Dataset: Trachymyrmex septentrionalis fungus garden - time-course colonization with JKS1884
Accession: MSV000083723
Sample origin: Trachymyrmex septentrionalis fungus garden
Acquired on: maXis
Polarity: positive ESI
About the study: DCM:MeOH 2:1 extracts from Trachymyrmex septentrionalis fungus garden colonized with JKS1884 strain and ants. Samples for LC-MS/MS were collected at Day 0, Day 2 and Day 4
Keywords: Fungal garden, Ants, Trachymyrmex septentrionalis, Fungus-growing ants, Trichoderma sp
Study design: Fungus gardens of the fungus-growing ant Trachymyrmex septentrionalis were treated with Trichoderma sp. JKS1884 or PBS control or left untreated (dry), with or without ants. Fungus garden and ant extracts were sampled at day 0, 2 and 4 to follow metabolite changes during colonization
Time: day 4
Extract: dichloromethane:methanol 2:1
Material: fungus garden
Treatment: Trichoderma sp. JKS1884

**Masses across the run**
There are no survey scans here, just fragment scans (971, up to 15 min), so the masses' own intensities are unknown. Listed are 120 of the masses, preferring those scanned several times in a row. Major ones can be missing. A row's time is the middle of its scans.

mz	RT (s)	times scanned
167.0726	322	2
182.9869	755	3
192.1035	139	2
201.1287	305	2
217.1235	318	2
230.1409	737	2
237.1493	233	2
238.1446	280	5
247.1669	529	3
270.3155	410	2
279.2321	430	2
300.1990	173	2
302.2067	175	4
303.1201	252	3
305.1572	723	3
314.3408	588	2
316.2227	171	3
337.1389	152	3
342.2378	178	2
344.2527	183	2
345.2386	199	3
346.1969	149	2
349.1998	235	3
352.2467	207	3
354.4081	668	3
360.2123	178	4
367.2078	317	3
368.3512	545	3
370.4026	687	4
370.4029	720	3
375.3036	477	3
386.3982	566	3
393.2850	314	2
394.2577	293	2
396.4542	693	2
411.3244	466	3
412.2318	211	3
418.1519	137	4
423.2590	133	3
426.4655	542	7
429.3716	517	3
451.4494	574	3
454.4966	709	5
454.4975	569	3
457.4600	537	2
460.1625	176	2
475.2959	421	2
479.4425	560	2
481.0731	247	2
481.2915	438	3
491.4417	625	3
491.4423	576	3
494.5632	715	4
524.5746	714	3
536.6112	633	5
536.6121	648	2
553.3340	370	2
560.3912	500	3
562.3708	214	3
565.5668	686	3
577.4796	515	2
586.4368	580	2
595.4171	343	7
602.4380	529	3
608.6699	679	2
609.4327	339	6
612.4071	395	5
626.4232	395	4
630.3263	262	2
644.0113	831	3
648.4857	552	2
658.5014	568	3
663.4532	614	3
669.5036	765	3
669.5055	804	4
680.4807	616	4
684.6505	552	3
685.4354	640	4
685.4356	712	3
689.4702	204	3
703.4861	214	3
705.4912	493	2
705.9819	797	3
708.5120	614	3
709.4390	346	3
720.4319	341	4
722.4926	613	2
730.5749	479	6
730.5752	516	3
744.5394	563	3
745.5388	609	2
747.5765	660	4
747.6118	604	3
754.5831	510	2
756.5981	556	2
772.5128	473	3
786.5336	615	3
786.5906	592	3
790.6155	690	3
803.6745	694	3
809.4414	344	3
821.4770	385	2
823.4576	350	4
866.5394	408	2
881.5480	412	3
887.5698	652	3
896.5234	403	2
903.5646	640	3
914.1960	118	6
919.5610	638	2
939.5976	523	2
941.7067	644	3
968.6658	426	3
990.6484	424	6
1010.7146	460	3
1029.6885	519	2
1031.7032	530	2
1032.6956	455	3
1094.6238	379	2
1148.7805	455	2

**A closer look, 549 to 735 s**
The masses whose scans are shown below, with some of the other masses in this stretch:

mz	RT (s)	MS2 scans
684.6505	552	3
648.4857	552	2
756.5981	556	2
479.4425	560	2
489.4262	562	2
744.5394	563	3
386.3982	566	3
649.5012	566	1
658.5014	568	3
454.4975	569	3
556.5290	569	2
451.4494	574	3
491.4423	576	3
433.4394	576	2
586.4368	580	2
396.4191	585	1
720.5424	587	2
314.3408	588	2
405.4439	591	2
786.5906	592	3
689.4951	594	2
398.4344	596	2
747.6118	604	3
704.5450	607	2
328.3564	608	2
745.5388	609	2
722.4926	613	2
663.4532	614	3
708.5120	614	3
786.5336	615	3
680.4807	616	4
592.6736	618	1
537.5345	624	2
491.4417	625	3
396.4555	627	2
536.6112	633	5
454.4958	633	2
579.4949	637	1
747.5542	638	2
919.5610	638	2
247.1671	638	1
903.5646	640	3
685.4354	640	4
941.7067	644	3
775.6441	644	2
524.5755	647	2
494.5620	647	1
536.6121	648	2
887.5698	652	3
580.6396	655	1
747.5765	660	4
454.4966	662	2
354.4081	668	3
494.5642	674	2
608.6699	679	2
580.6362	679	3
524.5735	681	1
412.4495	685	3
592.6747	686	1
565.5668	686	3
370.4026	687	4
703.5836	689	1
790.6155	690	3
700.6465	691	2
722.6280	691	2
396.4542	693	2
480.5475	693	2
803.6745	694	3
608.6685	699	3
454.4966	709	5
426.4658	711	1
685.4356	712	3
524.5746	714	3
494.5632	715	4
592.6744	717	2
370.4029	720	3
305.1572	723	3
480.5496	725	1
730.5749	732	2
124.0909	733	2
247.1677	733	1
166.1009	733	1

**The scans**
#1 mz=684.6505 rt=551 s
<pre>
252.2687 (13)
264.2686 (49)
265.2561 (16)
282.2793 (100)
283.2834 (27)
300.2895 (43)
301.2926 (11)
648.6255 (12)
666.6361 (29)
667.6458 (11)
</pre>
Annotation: Tentatively the lipid Cer 42:0;O4 (C42H85NO5, [M+H]+). This scan alone may not settle the call.
Fragment ions:
  300.2895 C18H38NO2+
  282.2793 C18H36NO+
  264.2686 C18H34N+
  252.2687 C17H34N+

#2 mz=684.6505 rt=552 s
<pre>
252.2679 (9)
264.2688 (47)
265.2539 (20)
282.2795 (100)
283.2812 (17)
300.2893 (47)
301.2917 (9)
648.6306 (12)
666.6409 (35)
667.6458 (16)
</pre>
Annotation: Tentatively the lipid Cer 42:0;O4 (C42H85NO5, [M+H]+).
Fragment ions:
  666.6409 C42H84NO4+ (loss of H2O)
  648.6306 C42H82NO3+ (loss of 2 H2O)
  300.2893 C18H38NO2+
  282.2795 C18H36NO+
  265.2539 C18H33O+
  264.2688 C18H34N+

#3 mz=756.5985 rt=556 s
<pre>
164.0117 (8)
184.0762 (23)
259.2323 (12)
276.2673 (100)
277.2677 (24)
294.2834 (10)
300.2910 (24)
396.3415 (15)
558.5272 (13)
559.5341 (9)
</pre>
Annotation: Tentative composition C43H82NO9+. Another ion of the same compound would help confirm this.

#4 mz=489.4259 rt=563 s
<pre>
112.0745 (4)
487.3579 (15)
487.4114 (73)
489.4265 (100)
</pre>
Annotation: Tentative composition C30H58NaO3+. Another ion of the same compound would help confirm this.

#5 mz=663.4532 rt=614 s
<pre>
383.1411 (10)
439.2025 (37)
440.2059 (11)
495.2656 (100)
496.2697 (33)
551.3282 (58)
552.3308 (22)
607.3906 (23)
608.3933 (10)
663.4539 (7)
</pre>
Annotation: Putatively Tris(2,4-di-tert-butylphenyl)phosphate (C42H63O4P, [M+H]+): CC(C)(C)c1ccc(OP(=O)(Oc2ccc(C(C)(C)C)cc2C(C)(C)C)Oc2ccc(C(C)(C)C)cc2C(C)(C)C)c(C(C)(C)C)c1. Class: Organic phosphoric acids and derivatives.
Fragment ions:
  663.4539 precursor
  607.3906 C38H56O4P+ (loss of C4H8)
  551.3282 C34H48O4P+
  495.2656 C30H40O4P+
  383.1411 C22H24O4P+

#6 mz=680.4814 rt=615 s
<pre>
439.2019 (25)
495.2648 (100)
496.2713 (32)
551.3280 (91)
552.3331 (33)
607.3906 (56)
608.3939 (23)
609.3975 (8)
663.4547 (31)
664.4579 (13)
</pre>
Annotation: Elutes with scan 5, and the two masses fit one molecule, C42H63O4P, as [M+H]+ there and [M+NH4]+ here. So this ion is probably C42H67NO4P+.

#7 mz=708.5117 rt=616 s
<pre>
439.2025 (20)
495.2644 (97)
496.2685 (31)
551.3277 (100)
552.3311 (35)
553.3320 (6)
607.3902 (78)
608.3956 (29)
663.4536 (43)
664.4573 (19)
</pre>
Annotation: Tentative formulas, best first: C37H75NO9P+, score 0.12.

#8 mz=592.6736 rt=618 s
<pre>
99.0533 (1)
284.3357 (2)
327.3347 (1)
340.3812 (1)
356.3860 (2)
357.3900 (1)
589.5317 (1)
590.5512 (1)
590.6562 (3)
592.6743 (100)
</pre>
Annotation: Composition C41H86N+; not identified further. This scan alone may not settle the call.

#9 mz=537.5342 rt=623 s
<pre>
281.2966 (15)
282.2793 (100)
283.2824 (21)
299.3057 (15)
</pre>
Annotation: [M+H]+ of C34H68N2O2; a weak lead is N-[2-(hexadecanoylamino)ethyl]hexadecanamide, CCCCCCCCCCCCCCCC(=O)NCCNC(=O)CCCCCCCCCCCCCCC or something close to it. Likely class: Fatty Acyls.
Fragment ions:
  299.3057 C18H39N2O+
  282.2793 C18H36NO+
  281.2966 C18H37N2+

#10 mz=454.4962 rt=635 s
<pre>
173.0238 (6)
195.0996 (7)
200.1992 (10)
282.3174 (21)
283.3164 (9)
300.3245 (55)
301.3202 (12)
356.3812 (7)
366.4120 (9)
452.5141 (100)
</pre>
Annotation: Tentative composition C30H64NO+.

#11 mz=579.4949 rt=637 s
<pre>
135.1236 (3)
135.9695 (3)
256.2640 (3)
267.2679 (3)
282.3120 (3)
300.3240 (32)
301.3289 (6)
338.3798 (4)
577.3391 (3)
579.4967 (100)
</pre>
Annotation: Tentative composition C34H68NaO5+. Another ion of the same compound would help confirm this.

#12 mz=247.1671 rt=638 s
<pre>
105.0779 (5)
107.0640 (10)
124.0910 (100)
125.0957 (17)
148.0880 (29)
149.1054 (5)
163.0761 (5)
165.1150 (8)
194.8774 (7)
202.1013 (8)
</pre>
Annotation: Tentative composition C12H19N6+. This scan alone may not settle the call. Much of the strong signal is not assigned to this ion.

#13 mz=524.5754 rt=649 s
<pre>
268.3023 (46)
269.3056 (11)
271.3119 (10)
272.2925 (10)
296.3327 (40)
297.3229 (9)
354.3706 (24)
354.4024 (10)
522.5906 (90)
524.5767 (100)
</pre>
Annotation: Tentative composition C35H74NO+.

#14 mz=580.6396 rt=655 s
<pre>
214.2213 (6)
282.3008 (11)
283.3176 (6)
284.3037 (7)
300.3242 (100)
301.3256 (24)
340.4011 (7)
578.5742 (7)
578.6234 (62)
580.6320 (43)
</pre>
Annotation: Tentative composition C39H82NO+. This scan alone may not settle the call.

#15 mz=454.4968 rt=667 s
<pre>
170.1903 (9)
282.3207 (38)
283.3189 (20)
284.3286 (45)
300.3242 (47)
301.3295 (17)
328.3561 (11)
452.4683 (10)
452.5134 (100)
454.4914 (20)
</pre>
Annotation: Tentative composition C30H64NO+. This scan alone may not settle the call. Much of the strong signal is not assigned to this ion.

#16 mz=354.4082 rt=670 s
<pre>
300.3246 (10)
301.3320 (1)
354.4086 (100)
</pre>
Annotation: Tentative composition C24H52N+. This scan alone may not settle the call.

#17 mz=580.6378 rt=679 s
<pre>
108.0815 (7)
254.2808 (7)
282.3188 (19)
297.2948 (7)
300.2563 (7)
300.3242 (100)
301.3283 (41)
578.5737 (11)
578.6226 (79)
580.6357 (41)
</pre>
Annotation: Tentative composition C39H82NO+.

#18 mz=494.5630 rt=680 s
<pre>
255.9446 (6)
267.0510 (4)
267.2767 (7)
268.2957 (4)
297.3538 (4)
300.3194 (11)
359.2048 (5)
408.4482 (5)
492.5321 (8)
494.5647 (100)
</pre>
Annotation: Tentative composition C34H72N+. This scan alone may not settle the call.

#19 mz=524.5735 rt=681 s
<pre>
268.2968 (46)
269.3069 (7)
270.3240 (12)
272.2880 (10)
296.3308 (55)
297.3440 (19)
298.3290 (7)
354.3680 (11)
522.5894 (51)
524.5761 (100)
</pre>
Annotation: Tentative composition C35H74NO+. This scan alone may not settle the call.

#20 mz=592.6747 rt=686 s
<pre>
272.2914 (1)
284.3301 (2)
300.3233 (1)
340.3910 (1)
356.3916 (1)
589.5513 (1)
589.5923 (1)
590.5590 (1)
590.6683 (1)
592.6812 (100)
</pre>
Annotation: Tentative composition C41H86N+.

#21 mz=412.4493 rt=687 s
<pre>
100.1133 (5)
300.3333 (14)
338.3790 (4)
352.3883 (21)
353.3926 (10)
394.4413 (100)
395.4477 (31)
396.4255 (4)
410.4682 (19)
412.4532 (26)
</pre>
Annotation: Tentative composition C27H58NO+. This scan alone may not settle the call.
Fragment ions:
  412.4532 precursor
  394.4413 C27H56N+ (loss of H2O)
  338.3790 C23H48N+ (loss of C4H10O)
  100.1133 C6H14N+

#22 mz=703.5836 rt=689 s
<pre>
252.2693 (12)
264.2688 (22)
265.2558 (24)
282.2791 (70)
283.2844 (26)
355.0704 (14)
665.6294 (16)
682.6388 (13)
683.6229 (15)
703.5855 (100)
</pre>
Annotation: Tentatively the lipid HexCer 33:1;O2 (C39H75NO8, [M+NH4]+).
Fragment ions:
  703.5855 precursor
  282.2791 C18H36NO+
  265.2558 C18H33O+
  264.2688 C18H34N+
  252.2693 C17H34N+

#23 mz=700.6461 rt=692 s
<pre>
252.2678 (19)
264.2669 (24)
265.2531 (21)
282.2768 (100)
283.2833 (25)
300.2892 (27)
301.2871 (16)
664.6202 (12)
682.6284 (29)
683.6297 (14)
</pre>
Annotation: Tentative composition C42H86NO6+.

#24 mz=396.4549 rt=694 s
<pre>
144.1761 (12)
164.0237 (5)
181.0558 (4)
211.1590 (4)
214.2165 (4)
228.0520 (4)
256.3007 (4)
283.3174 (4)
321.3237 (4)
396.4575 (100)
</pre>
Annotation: Tentative composition C27H58N+.

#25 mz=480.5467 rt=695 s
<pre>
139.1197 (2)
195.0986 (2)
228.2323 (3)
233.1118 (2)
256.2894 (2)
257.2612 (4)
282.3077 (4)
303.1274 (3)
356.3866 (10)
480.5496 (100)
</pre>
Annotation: Tentative composition C33H70N+. This scan alone may not settle the call.

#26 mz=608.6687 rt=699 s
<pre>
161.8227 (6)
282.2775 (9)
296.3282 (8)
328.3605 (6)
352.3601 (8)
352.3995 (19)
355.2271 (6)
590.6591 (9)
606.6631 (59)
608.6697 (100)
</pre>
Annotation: Tentative composition C41H86NO+.

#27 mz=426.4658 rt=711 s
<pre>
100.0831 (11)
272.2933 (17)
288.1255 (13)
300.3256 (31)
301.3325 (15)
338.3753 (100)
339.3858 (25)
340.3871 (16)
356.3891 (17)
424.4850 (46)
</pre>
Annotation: Tentative composition C28H60NO+. This scan alone may not settle the call.

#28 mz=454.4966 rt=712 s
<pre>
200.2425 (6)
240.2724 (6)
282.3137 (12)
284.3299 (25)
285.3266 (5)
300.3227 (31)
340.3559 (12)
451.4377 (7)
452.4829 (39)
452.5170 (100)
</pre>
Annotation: Tentative composition C30H64NO+.

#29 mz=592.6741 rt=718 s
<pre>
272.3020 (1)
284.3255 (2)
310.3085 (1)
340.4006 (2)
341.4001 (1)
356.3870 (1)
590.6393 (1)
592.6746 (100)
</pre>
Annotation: Tentative composition C41H86N+.

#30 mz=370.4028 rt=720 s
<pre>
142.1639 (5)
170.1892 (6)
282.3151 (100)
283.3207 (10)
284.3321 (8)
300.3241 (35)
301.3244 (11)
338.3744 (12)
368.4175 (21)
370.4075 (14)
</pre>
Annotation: Tentative composition C24H52NO+. This scan alone may not settle the call.
Fragment ions:
  370.4075 precursor
  284.3321 C19H42N+ (loss of C5H10O)
  282.3151 C19H40N+ (loss of C5H12O)

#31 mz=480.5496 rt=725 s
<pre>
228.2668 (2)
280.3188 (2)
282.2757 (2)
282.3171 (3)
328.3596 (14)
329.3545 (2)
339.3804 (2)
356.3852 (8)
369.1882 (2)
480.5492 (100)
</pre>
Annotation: Tentative composition C33H70N+.

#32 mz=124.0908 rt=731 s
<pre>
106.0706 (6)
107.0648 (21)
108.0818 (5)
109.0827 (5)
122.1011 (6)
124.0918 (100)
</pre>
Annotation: Mass differences fit NH3 to 107.0648.

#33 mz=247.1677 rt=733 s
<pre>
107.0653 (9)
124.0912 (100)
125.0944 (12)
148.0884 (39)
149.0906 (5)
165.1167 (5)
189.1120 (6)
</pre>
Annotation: Tentative composition C12H19N6+. Another ion of the same compound would help confirm this. Much of the strong signal is not assigned to this ion.

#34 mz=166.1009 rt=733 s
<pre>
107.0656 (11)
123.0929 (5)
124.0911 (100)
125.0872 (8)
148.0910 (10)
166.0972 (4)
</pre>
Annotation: Mass differences fit H2O to 148.0910, C2H2O to 124.0911.

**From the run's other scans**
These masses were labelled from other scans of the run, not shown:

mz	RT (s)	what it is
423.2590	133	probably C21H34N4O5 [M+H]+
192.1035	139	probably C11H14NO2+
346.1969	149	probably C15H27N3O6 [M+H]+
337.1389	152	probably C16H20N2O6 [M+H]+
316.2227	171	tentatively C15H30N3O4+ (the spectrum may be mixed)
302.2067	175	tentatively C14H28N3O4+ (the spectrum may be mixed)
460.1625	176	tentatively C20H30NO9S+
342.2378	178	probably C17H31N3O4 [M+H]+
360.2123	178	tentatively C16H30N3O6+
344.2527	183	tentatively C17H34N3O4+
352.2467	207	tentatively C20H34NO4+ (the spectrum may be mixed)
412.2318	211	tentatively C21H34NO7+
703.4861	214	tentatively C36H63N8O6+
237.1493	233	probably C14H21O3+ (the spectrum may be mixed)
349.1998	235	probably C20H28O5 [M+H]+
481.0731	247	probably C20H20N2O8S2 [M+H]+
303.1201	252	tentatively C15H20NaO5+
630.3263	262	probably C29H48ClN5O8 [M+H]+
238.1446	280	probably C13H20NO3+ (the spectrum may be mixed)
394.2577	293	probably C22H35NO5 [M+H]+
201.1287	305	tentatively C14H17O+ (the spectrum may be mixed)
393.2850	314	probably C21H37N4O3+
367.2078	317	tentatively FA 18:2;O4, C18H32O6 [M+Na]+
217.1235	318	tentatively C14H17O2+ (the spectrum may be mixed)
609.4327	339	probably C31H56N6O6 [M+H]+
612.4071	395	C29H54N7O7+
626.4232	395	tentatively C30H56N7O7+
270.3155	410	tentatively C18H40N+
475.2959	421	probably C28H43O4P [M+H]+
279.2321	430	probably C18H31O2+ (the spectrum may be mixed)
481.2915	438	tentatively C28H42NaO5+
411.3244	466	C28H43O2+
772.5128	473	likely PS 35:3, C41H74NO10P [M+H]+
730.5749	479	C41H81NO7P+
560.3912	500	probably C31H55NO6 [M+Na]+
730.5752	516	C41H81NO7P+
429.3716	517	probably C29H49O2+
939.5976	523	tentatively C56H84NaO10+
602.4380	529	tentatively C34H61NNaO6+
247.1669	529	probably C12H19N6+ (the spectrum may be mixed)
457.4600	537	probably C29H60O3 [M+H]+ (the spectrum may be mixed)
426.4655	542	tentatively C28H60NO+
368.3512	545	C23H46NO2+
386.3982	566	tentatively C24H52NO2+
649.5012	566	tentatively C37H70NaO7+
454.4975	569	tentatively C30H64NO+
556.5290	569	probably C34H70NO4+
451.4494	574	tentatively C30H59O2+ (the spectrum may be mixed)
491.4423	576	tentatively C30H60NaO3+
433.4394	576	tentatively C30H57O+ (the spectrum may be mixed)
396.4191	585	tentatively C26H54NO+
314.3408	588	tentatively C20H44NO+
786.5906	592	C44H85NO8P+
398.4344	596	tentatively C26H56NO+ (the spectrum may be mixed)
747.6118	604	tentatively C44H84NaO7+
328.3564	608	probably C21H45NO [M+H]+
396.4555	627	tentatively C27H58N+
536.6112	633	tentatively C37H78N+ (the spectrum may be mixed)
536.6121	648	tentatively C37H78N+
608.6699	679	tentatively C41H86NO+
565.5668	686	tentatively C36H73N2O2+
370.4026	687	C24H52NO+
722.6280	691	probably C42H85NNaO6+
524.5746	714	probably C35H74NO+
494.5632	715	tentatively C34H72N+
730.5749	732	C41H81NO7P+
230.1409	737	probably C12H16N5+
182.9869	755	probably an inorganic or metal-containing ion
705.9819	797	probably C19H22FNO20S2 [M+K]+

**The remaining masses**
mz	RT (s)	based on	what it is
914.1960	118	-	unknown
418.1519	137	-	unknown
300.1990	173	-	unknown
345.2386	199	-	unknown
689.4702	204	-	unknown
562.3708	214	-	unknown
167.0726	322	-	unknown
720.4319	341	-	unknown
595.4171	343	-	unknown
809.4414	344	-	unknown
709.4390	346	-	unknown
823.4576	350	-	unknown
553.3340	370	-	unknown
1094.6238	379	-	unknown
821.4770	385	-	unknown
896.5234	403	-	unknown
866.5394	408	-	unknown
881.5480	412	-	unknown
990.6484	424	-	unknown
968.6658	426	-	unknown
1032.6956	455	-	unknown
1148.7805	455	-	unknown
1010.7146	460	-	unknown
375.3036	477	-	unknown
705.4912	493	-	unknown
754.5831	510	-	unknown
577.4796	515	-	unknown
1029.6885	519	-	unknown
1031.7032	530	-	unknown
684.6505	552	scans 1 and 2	tentatively Cer 42:0;O4, C42H85NO5 [M+H]+
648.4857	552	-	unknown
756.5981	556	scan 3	tentatively C43H82NO9+
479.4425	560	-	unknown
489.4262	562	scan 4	tentatively C30H58NaO3+
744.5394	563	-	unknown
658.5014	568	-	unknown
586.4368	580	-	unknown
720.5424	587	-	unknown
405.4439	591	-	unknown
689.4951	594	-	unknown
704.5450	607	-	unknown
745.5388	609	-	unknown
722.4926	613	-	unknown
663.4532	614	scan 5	putatively Tris(2,4-di-tert-butylphenyl)phosphate, C42H63O4P [M+H]+, usually a lab contaminant
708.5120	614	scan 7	unknown
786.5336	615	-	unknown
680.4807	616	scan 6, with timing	probably [M+NH4]+ of the molecule that gives 663.4532 (putatively Tris(2,4-di-tert-butylphenyl)phosphate), usually a lab contaminant
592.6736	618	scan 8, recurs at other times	probably C41H86N+ (perhaps background, or a peak's tail)
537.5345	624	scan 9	tentatively N-[2-(hexadecanoylamino)ethyl]hexadecanamide or an isomer, C34H68N2O2 [M+H]+, usually a lab contaminant
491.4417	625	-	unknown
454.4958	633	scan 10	tentatively C30H64NO+
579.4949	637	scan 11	tentatively C34H68NaO5+
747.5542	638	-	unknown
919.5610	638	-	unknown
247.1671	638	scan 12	tentatively C12H19N6+ (the spectrum may be mixed)
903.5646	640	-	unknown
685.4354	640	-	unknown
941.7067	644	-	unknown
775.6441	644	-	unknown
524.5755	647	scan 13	tentatively C35H74NO+
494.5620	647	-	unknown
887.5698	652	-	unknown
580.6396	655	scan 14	tentatively C39H82NO+
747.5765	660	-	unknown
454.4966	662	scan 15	tentatively C30H64NO+ (the spectrum may be mixed)
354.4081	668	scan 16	tentatively C24H52N+
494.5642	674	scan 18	tentatively C34H72N+
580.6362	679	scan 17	tentatively C39H82NO+
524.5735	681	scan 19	tentatively C35H74NO+
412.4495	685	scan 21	tentatively C27H58NO+
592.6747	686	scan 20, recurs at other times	tentatively C41H86N+ (perhaps background, or a peak's tail)
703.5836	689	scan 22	tentatively HexCer 33:1;O2, C39H75NO8 [M+NH4]+
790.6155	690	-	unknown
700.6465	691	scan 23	tentatively C42H86NO6+
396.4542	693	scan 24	tentatively C27H58N+
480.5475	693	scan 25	tentatively C33H70N+
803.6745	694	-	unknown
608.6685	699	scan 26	tentatively C41H86NO+
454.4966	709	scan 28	tentatively C30H64NO+
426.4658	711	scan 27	tentatively C28H60NO+
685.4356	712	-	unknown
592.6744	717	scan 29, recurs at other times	tentatively C41H86N+ (perhaps background, or a peak's tail)
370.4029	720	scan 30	tentatively C24H52NO+
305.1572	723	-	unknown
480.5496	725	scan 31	tentatively C33H70N+
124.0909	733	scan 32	unknown
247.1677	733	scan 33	tentatively C12H19N6+ (the spectrum may be mixed)
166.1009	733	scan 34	unknown
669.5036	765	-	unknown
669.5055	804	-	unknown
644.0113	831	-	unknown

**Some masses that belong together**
- At 614 s, 2 masses probably come from one molecule, putatively Tris(2,4-di-tert-butylphenyl)phosphate (C42H63O4P), usually a lab contaminant: 663.4532 [M+H]+ and 680.4807 [M+NH4]+.